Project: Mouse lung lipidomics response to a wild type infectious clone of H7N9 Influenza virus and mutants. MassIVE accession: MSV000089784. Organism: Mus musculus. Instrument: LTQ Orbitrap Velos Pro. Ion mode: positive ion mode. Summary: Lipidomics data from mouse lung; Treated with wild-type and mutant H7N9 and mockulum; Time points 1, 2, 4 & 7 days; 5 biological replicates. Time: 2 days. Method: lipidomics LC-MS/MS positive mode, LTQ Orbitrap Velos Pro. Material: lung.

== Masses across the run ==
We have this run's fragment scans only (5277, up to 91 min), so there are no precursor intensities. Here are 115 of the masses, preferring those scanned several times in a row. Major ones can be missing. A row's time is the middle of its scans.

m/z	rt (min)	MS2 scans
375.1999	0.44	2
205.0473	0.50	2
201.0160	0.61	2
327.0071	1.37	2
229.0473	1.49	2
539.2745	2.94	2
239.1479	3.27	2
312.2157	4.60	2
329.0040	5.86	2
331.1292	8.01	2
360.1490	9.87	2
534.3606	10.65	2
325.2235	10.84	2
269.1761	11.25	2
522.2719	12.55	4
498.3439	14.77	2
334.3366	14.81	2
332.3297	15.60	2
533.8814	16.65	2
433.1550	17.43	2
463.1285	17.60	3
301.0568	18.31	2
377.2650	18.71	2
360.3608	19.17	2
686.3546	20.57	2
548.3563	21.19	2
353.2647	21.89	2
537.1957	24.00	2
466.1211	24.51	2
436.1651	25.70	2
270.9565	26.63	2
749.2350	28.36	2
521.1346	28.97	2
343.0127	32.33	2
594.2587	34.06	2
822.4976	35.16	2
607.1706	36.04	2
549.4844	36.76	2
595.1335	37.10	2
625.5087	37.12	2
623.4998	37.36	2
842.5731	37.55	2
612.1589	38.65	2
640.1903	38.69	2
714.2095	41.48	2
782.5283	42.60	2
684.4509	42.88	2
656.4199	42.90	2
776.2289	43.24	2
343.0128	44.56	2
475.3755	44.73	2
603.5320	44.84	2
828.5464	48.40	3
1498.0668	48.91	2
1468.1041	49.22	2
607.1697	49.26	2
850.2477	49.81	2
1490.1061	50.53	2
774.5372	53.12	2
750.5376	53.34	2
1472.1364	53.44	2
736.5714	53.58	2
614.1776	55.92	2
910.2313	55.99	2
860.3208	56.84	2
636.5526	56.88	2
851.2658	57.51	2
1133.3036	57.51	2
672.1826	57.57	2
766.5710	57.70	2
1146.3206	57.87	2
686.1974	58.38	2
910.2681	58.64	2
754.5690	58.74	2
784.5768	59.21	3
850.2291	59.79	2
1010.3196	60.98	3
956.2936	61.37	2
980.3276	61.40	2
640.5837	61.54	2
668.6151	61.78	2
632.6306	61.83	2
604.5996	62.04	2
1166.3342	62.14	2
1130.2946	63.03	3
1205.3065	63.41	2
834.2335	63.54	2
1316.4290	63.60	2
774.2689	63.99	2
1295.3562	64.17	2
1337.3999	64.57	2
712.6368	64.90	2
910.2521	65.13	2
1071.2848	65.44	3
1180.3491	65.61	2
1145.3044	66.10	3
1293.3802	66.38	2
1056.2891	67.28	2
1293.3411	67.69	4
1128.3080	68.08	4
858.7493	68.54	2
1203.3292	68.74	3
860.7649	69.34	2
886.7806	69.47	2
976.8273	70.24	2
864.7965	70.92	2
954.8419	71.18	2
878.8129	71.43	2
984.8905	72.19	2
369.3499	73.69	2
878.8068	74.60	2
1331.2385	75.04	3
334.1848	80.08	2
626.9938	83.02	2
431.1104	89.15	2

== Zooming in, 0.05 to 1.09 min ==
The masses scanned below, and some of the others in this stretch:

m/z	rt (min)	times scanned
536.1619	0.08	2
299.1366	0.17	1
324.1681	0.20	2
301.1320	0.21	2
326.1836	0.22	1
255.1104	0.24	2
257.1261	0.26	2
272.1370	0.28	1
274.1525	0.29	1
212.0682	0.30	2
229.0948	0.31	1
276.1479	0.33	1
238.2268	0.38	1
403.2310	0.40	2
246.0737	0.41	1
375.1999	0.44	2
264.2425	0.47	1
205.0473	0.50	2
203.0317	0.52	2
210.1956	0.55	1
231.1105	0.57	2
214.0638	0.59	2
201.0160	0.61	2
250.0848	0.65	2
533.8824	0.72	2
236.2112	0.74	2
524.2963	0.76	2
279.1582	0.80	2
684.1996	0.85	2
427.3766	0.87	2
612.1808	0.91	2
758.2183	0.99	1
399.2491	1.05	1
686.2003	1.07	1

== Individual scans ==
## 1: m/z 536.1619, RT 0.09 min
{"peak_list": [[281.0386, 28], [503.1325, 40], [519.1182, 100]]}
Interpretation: Likely siloxane background ion. A better scan would help confirm this. Estimated probability 0.93.

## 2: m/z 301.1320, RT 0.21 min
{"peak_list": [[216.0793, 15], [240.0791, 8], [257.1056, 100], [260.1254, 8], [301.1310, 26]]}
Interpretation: Ion C20H17N2O+; neutral C20H16N2O, RDBE 14; structure open.
Peak assignments:
216.0793: C16H10N+ (C4H7NO lost)
240.0791: C18H10N+ (C2H7NO lost)
257.1056: C18H13N2+ (C2H4O lost)
301.1310: C20H17N2O+ precursor

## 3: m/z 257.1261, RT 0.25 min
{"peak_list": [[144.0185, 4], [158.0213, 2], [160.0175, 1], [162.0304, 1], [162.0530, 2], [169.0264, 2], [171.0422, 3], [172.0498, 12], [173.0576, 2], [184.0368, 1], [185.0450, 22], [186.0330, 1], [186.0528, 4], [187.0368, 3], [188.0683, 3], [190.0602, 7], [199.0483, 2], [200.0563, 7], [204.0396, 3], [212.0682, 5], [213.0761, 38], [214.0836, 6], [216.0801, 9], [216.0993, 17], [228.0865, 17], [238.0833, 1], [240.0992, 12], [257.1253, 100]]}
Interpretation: Losses from the precursor: NH3 to 240.0992, C2H7N to 212.0682. Ranked ion formulas (unconfirmed): C7H21N4O4S+ 0.22. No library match.

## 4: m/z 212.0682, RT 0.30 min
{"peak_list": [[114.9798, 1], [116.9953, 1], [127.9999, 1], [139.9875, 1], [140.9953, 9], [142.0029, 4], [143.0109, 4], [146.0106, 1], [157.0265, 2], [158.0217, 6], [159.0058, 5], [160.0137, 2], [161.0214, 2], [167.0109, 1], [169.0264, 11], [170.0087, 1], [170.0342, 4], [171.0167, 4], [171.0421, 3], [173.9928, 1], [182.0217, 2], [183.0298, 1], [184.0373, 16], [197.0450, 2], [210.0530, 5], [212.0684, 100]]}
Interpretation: Losses from the precursor: C2H4 to 184.0373. No formula scored well. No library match.

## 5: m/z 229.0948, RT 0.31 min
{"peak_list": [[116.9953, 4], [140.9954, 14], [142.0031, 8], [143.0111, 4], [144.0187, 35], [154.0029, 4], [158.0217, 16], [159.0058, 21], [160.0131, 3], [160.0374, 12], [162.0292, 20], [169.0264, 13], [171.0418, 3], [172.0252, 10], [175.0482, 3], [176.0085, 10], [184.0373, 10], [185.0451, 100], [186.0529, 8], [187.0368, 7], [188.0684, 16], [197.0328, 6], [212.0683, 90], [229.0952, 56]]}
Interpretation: Losses from the precursor: NH3 to 212.0683, C2H7N to 184.0373. No formula scored well. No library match.

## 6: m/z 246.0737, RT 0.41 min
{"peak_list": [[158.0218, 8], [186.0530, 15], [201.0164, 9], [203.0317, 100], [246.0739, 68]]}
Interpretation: Losses from the precursor: C2H4O2 to 186.0530. No formula scored well. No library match.

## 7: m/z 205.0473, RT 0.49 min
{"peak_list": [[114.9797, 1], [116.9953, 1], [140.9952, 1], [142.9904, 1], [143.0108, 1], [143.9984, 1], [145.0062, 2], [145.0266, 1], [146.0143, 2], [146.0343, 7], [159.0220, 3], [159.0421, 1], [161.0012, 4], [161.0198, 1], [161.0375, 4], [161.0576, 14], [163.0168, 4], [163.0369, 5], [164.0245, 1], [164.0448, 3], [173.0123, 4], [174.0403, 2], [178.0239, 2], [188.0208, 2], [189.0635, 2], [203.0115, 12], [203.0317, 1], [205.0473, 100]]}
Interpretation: Losses from the precursor: NH3 to 188.0208, C2H2O to 163.0369, CO2 to 161.0576. No formula scored well. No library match.

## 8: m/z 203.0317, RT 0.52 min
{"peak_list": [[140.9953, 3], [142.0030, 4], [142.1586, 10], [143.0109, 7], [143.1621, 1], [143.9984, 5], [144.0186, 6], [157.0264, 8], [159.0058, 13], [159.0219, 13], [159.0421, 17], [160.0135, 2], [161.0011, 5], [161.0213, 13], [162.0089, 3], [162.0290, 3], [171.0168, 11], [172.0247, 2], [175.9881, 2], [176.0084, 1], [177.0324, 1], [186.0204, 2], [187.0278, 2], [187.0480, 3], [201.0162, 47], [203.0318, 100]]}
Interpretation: Losses from the precursor: C2H2O to 161.0213, CO2 to 159.0421, CH2O2 to 157.0264, C2H4O2 to 143.0109. Ranked ion formulas (unconfirmed): C6H8ClN4O2+ 0.54. If right, neutral C6H7ClN4O2, [M+H]+. Under C6H8ClN4O2+: assigned product ions: 161.0213 C4H6ClN4O+, 159.0421 C5H8ClN4+, 159.0058 C4H4ClN4O+, 157.0264 C5H6ClN4+, 143.0109 C4H4ClN4+, 140.9953 C4H2ClN4+. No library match.

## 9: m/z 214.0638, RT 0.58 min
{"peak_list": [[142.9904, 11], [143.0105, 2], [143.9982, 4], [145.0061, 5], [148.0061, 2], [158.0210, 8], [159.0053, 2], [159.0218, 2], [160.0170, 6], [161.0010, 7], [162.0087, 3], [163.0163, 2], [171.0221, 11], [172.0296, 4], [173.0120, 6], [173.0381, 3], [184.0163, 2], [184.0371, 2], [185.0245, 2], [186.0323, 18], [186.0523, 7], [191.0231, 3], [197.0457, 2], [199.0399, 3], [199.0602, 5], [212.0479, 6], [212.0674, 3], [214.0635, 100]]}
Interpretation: Likely calcium adduct ion: CaC10H15ONa+. Estimated probability 0.67.

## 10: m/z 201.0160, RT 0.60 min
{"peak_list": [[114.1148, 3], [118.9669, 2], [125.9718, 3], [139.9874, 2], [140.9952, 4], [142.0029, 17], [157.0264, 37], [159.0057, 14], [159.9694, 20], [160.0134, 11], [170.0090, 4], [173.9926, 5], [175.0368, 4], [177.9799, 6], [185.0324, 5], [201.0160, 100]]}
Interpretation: Losses from the precursor: C2H2O to 159.0057, CO2 to 157.0264, C2H4O2 to 140.9952. No formula scored well. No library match.

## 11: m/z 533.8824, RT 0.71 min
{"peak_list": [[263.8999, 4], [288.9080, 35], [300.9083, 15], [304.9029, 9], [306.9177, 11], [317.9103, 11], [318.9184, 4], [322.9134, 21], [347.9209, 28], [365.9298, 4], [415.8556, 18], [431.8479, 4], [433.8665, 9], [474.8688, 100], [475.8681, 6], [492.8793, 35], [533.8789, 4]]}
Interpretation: Likely inorganic or metal-containing ion. Estimated probability 0.80.

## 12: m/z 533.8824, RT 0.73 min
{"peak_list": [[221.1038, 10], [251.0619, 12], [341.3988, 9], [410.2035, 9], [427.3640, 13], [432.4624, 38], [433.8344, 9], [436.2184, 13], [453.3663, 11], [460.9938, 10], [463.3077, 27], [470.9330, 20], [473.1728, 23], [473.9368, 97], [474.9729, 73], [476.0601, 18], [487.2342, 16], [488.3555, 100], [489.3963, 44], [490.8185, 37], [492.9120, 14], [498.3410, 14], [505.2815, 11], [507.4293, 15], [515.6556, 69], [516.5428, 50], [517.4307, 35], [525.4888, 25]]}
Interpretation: Likely inorganic or metal-containing ion. A better scan would help confirm this. Estimated probability 0.78.

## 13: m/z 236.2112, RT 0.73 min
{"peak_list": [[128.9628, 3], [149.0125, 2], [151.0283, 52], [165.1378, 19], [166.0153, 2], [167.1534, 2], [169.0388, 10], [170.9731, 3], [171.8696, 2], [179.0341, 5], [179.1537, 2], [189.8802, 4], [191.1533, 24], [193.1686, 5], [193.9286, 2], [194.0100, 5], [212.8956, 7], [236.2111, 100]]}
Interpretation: Tentative composition C14H26N3+. The call may need more than this one scan.

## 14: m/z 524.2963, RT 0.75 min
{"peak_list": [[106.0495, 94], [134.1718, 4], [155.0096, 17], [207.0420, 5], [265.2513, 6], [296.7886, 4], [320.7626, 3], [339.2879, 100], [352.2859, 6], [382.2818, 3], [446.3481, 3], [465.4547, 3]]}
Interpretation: Lipid LPS 18:1 (C24H46NO9P, [M+H]+); chains and positions are not fixed. Estimated probability 0.94.
Peak assignments:
106.0495: C3H8NO3+
155.0096: C3H8O5P+
207.0420: C7H12O5P+
265.2513: C18H33O+
339.2879: C21H39O3+

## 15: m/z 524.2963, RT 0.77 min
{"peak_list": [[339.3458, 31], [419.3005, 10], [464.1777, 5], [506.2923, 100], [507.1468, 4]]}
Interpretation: The ion is C24H47NO9P+. A better scan would help confirm this.

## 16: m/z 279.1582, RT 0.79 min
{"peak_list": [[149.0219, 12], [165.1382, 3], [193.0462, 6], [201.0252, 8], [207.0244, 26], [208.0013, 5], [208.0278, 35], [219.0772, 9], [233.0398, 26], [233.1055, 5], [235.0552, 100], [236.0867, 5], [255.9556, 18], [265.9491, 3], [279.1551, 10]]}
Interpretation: Tentative composition C16H23O4+. A better scan would help confirm this.

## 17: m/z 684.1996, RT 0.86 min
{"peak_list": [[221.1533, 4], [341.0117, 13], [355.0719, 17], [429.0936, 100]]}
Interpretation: Likely siloxane background ion. A better scan would help confirm this. Estimated probability 0.93.

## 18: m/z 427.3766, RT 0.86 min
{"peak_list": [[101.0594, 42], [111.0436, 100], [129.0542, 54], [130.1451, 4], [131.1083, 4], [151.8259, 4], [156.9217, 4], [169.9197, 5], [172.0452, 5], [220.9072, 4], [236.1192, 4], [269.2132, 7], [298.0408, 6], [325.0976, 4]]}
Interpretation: C26H51O4+; most likely C26H50O4 as [M+H]+. No structure assigned. Estimated probability 0.98. Likely class: Fatty Acyls.
Peak assignments:
101.0594: C5H9O2+
111.0436: C6H7O2+
129.0542: C6H9O3+
Candidates for C26H50O4 [M+H]+, with the chance of each:
bis(8-methylnonyl) hexanedioate, CC(C)CCCCCCCOC(=O)CCCCC(=O)OCCCCCCCC(C)C: 0.21
didecyl hexanedioate, CCCCCCCCCCOC(=O)CCCCC(=O)OCCCCCCCCCC: 0.08
bis(5-methyl-2-propan-2-ylhexyl) hexanedioate, CC(C)CCC(COC(=O)CCCCC(=O)OCC(CCC(C)C)C(C)C)C(C)C: 0.03
something else: 0.68

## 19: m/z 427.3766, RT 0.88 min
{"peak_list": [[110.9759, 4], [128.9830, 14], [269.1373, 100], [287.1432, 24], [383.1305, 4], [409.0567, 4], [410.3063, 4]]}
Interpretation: The ion is C26H51O4+. A better scan would help confirm this. Some main peaks are unassigned, so the spectrum may be mixed.

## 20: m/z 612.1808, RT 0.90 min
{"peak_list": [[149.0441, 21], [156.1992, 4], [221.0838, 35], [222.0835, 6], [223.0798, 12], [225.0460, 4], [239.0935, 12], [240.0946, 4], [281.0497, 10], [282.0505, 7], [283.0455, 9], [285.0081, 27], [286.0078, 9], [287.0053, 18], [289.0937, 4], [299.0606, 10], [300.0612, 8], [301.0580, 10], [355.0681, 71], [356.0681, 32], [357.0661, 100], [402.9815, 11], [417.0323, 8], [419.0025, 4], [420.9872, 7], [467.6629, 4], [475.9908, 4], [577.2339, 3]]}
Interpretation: Likely siloxane background ion. A better scan would help confirm this. Estimated probability 0.83.

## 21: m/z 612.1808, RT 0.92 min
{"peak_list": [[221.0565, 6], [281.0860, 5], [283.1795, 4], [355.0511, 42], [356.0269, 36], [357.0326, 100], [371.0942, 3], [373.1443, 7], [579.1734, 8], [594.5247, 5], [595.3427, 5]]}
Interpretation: Likely siloxane background ion. A better scan would help confirm this. Estimated probability 0.83.

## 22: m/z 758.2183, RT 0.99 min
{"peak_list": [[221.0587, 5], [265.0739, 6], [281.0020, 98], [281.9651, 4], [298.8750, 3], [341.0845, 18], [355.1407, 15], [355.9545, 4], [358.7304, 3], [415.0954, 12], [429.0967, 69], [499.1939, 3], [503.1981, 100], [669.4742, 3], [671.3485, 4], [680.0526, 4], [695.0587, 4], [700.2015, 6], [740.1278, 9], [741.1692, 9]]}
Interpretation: Likely siloxane background ion. A better scan would help confirm this. Estimated probability 0.93.

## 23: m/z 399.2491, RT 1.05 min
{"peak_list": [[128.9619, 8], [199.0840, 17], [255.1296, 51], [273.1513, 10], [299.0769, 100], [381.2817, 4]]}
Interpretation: Tentative composition C18H40O7P+. A better scan would help confirm this. Some main peaks are unassigned, so the spectrum may be mixed.

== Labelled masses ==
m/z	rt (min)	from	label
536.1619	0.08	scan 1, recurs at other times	probably a siloxane background ion (perhaps background, or a peak's tail)
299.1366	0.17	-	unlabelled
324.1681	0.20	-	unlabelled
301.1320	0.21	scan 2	C20H17N2O+
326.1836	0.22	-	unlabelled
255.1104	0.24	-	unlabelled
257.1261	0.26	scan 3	unlabelled
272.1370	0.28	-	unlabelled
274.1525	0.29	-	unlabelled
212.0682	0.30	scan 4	unlabelled
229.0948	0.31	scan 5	unlabelled
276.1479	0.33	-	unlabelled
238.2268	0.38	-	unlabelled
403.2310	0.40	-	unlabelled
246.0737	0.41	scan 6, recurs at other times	unlabelled (perhaps background, or a peak's tail)
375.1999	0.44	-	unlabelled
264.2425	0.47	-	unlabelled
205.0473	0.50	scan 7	unlabelled
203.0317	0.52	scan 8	unlabelled
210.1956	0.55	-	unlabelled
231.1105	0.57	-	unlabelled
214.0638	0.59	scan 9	probably a calcium adduct ion
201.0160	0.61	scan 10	unlabelled
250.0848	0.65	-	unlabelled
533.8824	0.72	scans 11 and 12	probably an inorganic or metal-containing ion
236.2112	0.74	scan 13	tentatively C14H26N3+
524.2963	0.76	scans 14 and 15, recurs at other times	LPS 18:1, C24H46NO9P [M+H]+ (perhaps background, or a peak's tail)
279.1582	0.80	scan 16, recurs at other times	tentatively C16H23O4+ (perhaps background, or a peak's tail)
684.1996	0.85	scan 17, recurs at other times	probably a siloxane background ion (perhaps background, or a peak's tail)
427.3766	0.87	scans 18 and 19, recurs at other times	probably C26H50O4 [M+H]+ (perhaps background, or a peak's tail)
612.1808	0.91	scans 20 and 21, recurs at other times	probably a siloxane background ion (perhaps background, or a peak's tail)
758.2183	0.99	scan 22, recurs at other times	probably a siloxane background ion (perhaps background, or a peak's tail)
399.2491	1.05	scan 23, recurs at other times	tentatively C18H40O7P+ (the spectrum may be mixed) (perhaps background, or a peak's tail)
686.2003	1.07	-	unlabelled